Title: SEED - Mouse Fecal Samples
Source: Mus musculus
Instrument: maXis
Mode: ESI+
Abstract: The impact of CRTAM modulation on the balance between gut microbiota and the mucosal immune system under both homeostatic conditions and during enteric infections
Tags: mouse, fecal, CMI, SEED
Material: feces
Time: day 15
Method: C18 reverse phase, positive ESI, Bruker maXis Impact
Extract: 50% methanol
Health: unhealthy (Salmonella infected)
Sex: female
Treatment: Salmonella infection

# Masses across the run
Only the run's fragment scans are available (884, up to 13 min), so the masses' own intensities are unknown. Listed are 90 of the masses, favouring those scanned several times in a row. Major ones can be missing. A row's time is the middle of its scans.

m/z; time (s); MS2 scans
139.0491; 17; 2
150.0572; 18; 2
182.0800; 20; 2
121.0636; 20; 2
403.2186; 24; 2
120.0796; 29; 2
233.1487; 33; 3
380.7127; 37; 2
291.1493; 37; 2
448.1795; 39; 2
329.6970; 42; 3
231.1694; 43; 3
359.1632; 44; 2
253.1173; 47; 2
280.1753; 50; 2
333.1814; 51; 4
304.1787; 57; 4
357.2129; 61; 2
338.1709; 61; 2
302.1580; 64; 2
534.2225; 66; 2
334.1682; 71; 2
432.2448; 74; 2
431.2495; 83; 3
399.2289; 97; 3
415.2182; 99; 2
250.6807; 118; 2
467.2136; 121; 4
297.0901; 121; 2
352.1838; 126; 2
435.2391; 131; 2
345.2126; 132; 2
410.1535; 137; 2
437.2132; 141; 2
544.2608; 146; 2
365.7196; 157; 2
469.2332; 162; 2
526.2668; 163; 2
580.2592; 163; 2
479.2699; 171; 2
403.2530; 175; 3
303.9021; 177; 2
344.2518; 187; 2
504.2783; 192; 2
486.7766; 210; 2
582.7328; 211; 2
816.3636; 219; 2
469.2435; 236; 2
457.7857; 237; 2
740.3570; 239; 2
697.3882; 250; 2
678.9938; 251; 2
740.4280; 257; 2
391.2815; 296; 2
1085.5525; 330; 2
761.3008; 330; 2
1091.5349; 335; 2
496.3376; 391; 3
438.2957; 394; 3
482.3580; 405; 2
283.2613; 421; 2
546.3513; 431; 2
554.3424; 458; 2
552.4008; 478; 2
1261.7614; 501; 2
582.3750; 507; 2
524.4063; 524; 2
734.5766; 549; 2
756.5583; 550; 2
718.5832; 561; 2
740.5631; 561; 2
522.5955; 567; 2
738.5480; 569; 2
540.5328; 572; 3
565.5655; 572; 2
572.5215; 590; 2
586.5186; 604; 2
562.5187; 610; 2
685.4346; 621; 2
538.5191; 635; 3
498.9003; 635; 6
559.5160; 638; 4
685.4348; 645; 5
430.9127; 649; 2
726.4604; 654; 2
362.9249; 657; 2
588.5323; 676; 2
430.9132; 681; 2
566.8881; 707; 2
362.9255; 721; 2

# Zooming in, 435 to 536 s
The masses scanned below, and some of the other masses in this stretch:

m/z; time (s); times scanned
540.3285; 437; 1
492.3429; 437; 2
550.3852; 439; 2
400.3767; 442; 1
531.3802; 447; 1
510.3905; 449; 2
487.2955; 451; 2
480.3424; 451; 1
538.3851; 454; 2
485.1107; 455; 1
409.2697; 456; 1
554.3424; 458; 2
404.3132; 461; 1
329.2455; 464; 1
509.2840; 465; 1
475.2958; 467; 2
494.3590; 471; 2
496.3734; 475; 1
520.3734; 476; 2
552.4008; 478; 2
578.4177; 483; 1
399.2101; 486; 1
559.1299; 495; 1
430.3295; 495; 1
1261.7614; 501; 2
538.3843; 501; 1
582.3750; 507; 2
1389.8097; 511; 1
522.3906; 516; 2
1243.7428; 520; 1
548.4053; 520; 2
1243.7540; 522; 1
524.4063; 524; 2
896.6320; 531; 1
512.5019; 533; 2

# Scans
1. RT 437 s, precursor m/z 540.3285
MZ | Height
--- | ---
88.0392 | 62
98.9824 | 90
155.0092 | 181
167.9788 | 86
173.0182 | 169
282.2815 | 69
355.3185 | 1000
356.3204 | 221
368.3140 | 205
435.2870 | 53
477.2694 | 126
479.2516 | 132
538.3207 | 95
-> Likely the lipid LPS 19:0 (C25H50NO9P, [M+H]+).
Peak formulas, by exact mass:
88.0392 C3H6NO2+
98.9824 H4O4P+
155.0092 C3H8O5P+
173.0182 C3H10O6P+
355.3185 C22H43O3+
368.3140 C22H42NO3+

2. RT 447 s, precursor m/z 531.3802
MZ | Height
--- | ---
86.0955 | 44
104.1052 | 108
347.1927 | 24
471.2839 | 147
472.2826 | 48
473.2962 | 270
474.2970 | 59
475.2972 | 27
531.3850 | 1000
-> Fragments with one fitting formula: 104.1052 C5H14NO+, 86.0955 C5H12N+. Commonly read as 104.1052 (choline), 86.0955 (leucine or isoleucine immonium), though other structures fit.

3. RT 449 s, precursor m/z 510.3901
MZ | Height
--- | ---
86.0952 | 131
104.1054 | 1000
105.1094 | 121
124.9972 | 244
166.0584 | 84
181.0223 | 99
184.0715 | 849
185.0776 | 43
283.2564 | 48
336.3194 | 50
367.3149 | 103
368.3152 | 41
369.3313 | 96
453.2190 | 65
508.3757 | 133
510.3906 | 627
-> Likely the lipid LPC O-18:0 (C26H56NO6P, [M+H]+).
Peak formulas, by exact mass:
86.0952 C5H12N+
104.1054 C5H14NO+
184.0715 C5H15NO4P+
367.3149 C23H43O3+
369.3313 C23H45O3+
510.3906 precursor

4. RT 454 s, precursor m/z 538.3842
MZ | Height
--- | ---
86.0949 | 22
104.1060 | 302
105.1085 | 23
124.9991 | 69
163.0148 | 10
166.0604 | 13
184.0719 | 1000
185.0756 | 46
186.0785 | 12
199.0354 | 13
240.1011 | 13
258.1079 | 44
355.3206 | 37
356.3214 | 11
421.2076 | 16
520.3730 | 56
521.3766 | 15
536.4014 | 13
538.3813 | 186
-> LPC 19:0, C27H56NO7P, [M+H]+; lysophosphatidylcholine by its class-specific fragments.
Peak formulas, by exact mass:
104.1060 C5H14NO+
124.9991 C2H6O4P+
184.0719 C5H15NO4P+
258.1079 C8H21NO6P+
520.3730 C27H55NO6P+ (loss of H2O)
538.3813 precursor

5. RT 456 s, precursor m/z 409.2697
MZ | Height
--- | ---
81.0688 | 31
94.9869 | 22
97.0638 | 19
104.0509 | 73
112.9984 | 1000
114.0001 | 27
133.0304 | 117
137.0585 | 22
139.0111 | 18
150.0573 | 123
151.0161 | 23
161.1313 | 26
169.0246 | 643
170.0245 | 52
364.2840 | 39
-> Ion formula probably C20H42O6P+. This ion alone may not settle the call.
Peak formulas, by exact mass:
112.9984 CH6O4P+
169.0246 C4H10O5P+

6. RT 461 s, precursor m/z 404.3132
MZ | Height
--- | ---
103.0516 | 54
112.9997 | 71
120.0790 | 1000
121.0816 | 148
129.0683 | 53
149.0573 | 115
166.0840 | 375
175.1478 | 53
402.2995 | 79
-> Phe-C16:0, C25H41NO3, [M+H]+, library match (level 2). SMILES C(CCCCCCCCC)CCCCCC(=O)NC(Cc1ccccc1)C(=O)O The isomer FA 16:0 amide of phenylalanine fits about as well.
Peak formulas, by exact mass:
149.0573 C9H9O2+
166.0840 C9H12NO2+

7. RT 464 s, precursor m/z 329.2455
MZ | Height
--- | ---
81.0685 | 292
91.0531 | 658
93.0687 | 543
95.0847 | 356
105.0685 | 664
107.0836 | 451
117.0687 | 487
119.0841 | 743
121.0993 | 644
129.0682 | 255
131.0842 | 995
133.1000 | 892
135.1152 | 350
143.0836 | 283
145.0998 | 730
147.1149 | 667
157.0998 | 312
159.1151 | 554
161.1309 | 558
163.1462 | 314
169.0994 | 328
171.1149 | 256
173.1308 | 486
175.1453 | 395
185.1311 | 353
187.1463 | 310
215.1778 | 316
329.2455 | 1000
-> FA 22:6, C22H32O2, [M+H]+ (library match). Class: fatty acid.
Peak formulas, by exact mass:
81.0685 C6H9+
91.0531 C7H7+
93.0687 C7H9+
95.0847 C7H11+
105.0685 C8H9+
107.0836 C8H11+
117.0687 C9H9+
119.0841 C9H11+
121.0993 C9H13+
129.0682 C10H9+
131.0842 C10H11+
133.1000 C10H13+
135.1152 C10H15+
143.0836 C11H11+
145.0998 C11H13+
147.1149 C11H15+
157.0998 C12H13+
159.1151 C12H15+
161.1309 C12H17+
163.1462 C12H19+
169.0994 C13H13+
171.1149 C13H15+
173.1308 C13H17+
175.1453 C13H19+
185.1311 C14H17+
187.1463 C14H19+
215.1778 C16H23+
329.2455 precursor

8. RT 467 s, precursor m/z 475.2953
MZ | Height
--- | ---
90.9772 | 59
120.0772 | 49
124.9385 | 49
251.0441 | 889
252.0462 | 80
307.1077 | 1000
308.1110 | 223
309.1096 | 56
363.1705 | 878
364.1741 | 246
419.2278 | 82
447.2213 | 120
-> C28H44O4P+; most likely C28H43O4P as [M+H]+. No structure assigned. Class: Organic phosphoric acids and derivatives.
Peak formulas, by exact mass:
251.0441 C12H12O4P+
307.1077 C16H20O4P+
363.1705 C20H28O4P+
419.2278 C24H36O4P+ (loss of C4H8)

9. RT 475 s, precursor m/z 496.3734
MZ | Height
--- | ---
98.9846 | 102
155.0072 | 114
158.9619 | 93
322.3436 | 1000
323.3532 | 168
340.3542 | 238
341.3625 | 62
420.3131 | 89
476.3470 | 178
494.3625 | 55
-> C25H55NO6P+; most likely C25H54NO6P as [M+H]+. No structure assigned. Class: Glycerophospholipids.
Peak formulas, by exact mass:
322.3436 C22H44N+
340.3542 C22H46NO+

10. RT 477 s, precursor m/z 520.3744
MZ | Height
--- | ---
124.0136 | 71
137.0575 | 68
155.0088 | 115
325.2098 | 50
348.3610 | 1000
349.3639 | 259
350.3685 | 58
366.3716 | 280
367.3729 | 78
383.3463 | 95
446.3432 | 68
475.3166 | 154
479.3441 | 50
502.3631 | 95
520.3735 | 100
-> Likely the lipid LPE O-22:2 (C27H54NO6P, [M+H]+).
Peak formulas, by exact mass:
124.0136 C2H7NO3P+
137.0575 C8H9O2+
155.0088 C3H8O5P+
325.2098 C15H34O5P+
348.3610 C24H46N+
366.3716 C24H48NO+
383.3463 C24H47O3+
475.3166 C25H48O6P+ (loss of C2H7N)
479.3441 C25H52O6P+ (loss of C2H3N)
502.3631 C27H53NO5P+ (loss of H2O)
520.3735 precursor

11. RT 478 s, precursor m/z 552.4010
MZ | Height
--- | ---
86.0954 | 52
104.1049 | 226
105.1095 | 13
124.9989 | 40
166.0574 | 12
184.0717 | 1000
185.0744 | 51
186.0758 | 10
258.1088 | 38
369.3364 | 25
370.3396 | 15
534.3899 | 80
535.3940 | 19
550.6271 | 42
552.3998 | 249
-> LPC 20:0, C28H58NO7P, [M+H]+; lysophosphatidylcholine by its class-specific fragments.
Peak formulas, by exact mass:
86.0954 C5H12N+
104.1049 C5H14NO+
124.9989 C2H6O4P+
184.0717 C5H15NO4P+
534.3899 C28H57NO6P+ (loss of H2O)
552.3998 precursor

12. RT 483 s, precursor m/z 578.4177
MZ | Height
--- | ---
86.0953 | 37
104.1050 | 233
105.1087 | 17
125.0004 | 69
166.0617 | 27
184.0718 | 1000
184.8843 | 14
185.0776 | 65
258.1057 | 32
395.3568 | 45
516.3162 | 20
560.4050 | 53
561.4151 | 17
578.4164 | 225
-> Level 3: LPC 22:1 | C30H60NO7P | [M+H]+. Double-bond position and branching are not determined.
Peak formulas, by exact mass:
104.1050 C5H14NO+
184.0718 C5H15NO4P+
560.4050 C30H59NO6P+ (loss of H2O)
578.4164 precursor

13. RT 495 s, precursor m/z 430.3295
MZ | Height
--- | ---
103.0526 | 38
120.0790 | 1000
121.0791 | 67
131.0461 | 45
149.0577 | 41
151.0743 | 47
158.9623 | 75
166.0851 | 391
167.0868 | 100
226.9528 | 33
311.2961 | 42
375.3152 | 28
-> C27H44NO3+; most likely C27H43NO3 as [M+H]+. No structure assigned. Class: Carboxylic acids and derivatives.
Peak formulas, by exact mass:
149.0577 C9H9O2+
151.0743 C9H11O2+
166.0851 C9H12NO2+

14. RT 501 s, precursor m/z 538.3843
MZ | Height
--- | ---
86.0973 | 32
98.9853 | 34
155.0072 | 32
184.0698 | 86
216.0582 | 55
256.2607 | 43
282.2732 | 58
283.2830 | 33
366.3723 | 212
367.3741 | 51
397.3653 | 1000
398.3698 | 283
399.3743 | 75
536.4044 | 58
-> The ion is best explained as C27H57NO7P+.
Peak formulas, by exact mass:
256.2607 C16H34NO+
397.3653 C25H49O3+

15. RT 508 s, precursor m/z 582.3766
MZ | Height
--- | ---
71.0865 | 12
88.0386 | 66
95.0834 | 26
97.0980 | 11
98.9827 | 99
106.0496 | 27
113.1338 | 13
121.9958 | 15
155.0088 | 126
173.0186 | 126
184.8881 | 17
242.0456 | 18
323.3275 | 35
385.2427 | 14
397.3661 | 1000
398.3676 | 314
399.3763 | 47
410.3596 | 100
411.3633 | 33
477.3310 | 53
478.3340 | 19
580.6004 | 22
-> A weak lead: LPS 22:0, C28H56NO9P, [M+H]+.
Peak formulas, by exact mass:
88.0386 C3H6NO2+
98.9827 H4O4P+
155.0088 C3H8O5P+
173.0186 C3H10O6P+
397.3661 C25H49O3+
410.3596 C25H48NO3+
477.3310 C25H50O6P+

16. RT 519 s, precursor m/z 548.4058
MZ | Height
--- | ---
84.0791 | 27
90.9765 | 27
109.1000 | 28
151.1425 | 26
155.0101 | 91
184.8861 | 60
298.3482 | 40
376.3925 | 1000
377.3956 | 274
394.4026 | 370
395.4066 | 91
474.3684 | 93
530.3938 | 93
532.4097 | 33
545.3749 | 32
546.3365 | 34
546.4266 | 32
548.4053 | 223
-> Likely the lipid LPE O-24:2 (C29H58NO6P, [M+H]+).
Peak formulas, by exact mass:
376.3925 C26H50N+
394.4026 C26H52NO+
474.3684 C26H53NO4P+ (loss of C3H6O2)
530.3938 C29H57NO5P+ (loss of H2O)
548.4053 precursor

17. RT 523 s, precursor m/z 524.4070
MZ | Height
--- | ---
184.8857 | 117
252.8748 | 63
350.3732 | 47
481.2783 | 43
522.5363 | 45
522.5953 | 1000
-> Ion formula probably C27H59NO6P+. This scan alone may not settle the call. Much of the strong signal is not assigned to this ion.

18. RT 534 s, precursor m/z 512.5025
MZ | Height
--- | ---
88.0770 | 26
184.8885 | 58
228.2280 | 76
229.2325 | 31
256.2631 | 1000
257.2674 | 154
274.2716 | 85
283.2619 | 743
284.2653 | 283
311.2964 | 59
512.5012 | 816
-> Ion formula C32H66NO3+; adduct and structure open. This scan alone may not settle the call.

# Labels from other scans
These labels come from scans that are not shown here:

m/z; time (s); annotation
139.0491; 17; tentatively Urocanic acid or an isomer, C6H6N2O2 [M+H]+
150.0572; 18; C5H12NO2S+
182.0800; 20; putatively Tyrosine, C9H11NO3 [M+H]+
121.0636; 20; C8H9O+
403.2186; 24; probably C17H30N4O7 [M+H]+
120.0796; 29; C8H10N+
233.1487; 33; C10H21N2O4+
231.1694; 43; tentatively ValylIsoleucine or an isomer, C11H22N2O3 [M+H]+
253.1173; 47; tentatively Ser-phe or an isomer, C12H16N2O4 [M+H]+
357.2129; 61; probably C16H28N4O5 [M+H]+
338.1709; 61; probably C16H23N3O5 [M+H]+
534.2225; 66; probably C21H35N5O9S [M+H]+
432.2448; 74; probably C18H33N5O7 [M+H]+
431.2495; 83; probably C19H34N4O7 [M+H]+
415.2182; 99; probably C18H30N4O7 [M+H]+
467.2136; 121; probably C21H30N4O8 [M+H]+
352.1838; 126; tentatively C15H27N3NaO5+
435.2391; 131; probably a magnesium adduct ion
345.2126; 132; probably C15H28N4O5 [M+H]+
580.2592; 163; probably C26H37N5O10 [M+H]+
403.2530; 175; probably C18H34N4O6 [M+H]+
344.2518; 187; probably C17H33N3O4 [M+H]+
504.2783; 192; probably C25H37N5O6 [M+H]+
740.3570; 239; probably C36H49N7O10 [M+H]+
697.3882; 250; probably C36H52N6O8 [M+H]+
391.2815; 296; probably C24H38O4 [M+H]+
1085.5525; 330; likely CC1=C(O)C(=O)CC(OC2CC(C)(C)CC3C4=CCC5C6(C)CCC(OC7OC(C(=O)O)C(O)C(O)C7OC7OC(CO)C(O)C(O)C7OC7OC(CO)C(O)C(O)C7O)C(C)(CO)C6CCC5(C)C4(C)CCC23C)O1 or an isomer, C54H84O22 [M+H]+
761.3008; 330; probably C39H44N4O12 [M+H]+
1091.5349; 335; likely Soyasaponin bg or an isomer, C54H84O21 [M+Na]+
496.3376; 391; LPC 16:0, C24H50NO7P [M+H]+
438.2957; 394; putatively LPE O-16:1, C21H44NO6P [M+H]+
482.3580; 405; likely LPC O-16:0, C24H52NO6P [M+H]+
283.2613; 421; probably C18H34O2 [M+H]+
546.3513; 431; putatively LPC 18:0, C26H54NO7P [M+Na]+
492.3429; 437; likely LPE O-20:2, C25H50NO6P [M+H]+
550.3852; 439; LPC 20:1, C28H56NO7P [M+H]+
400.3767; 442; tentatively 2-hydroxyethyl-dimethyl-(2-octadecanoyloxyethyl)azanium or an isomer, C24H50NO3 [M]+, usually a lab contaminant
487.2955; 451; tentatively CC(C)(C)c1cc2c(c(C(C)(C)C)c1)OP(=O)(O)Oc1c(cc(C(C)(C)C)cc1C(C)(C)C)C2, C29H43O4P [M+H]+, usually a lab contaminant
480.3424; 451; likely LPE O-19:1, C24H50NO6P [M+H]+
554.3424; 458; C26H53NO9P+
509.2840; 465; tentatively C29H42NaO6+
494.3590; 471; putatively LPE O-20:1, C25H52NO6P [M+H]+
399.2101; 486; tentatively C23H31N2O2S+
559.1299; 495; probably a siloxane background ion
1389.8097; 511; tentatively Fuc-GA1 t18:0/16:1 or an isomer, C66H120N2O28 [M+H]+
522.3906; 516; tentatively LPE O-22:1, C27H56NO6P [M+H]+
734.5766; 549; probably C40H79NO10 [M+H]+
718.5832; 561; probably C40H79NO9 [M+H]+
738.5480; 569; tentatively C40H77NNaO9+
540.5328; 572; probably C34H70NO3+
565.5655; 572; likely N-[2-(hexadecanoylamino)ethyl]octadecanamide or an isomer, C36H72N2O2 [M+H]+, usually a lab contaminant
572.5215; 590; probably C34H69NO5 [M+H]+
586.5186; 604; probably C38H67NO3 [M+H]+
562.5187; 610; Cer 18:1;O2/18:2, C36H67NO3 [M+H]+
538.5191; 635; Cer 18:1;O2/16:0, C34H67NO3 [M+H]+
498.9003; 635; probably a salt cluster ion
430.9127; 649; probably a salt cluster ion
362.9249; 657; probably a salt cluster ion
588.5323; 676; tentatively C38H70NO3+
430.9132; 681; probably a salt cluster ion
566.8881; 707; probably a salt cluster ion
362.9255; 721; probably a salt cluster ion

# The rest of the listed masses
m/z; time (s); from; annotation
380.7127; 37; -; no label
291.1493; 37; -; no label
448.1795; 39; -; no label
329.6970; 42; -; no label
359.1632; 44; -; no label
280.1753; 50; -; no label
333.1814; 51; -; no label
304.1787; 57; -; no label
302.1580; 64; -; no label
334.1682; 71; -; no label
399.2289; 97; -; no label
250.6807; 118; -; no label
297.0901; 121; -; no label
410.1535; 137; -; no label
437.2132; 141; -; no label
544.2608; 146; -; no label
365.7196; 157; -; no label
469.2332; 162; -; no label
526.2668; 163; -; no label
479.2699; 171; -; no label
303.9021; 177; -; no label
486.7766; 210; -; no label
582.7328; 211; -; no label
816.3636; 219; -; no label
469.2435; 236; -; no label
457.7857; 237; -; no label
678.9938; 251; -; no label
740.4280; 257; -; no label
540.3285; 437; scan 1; likely LPS 19:0, C25H50NO9P [M+H]+
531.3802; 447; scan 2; no label
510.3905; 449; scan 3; likely LPC O-18:0, C26H56NO6P [M+H]+
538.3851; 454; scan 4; LPC 19:0, C27H56NO7P [M+H]+
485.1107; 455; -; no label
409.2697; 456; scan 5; tentatively C20H42O6P+
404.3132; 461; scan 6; putatively Phe-C16:0 or an isomer, C25H41NO3 [M+H]+
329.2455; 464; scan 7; putatively FA 22:6, C22H32O2 [M+H]+
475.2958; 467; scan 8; probably C28H43O4P [M+H]+
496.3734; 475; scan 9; probably C25H54NO6P [M+H]+
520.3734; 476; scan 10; likely LPE O-22:2, C27H54NO6P [M+H]+
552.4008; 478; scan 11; LPC 20:0, C28H58NO7P [M+H]+
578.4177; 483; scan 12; LPC 22:1, C30H60NO7P [M+H]+
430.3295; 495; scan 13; probably C27H43NO3 [M+H]+
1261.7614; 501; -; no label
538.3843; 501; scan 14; C27H57NO7P+
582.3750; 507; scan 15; tentatively LPS 22:0, C28H56NO9P [M+H]+
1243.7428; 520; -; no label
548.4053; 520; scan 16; likely LPE O-24:2, C29H58NO6P [M+H]+
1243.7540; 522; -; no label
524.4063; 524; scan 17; tentatively C27H59NO6P+ (the spectrum may be mixed)
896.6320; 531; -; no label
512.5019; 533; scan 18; probably C32H66NO3+
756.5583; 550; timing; probably [M+Na]+ of the molecule that gives 734.5766 (C40H79NO10)
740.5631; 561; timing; probably [M+Na]+ of the molecule that gives 718.5832 (C40H79NO9)
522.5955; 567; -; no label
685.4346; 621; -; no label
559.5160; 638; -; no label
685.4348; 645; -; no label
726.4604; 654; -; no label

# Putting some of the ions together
- At 549 s, 2 masses probably come from one molecule, C40H79NO10: 734.5766 [M+H]+ and 756.5583 [M+Na]+.
- At 561 s, 2 masses probably come from one molecule, C40H79NO9: 718.5832 [M+H]+ and 740.5631 [M+Na]+.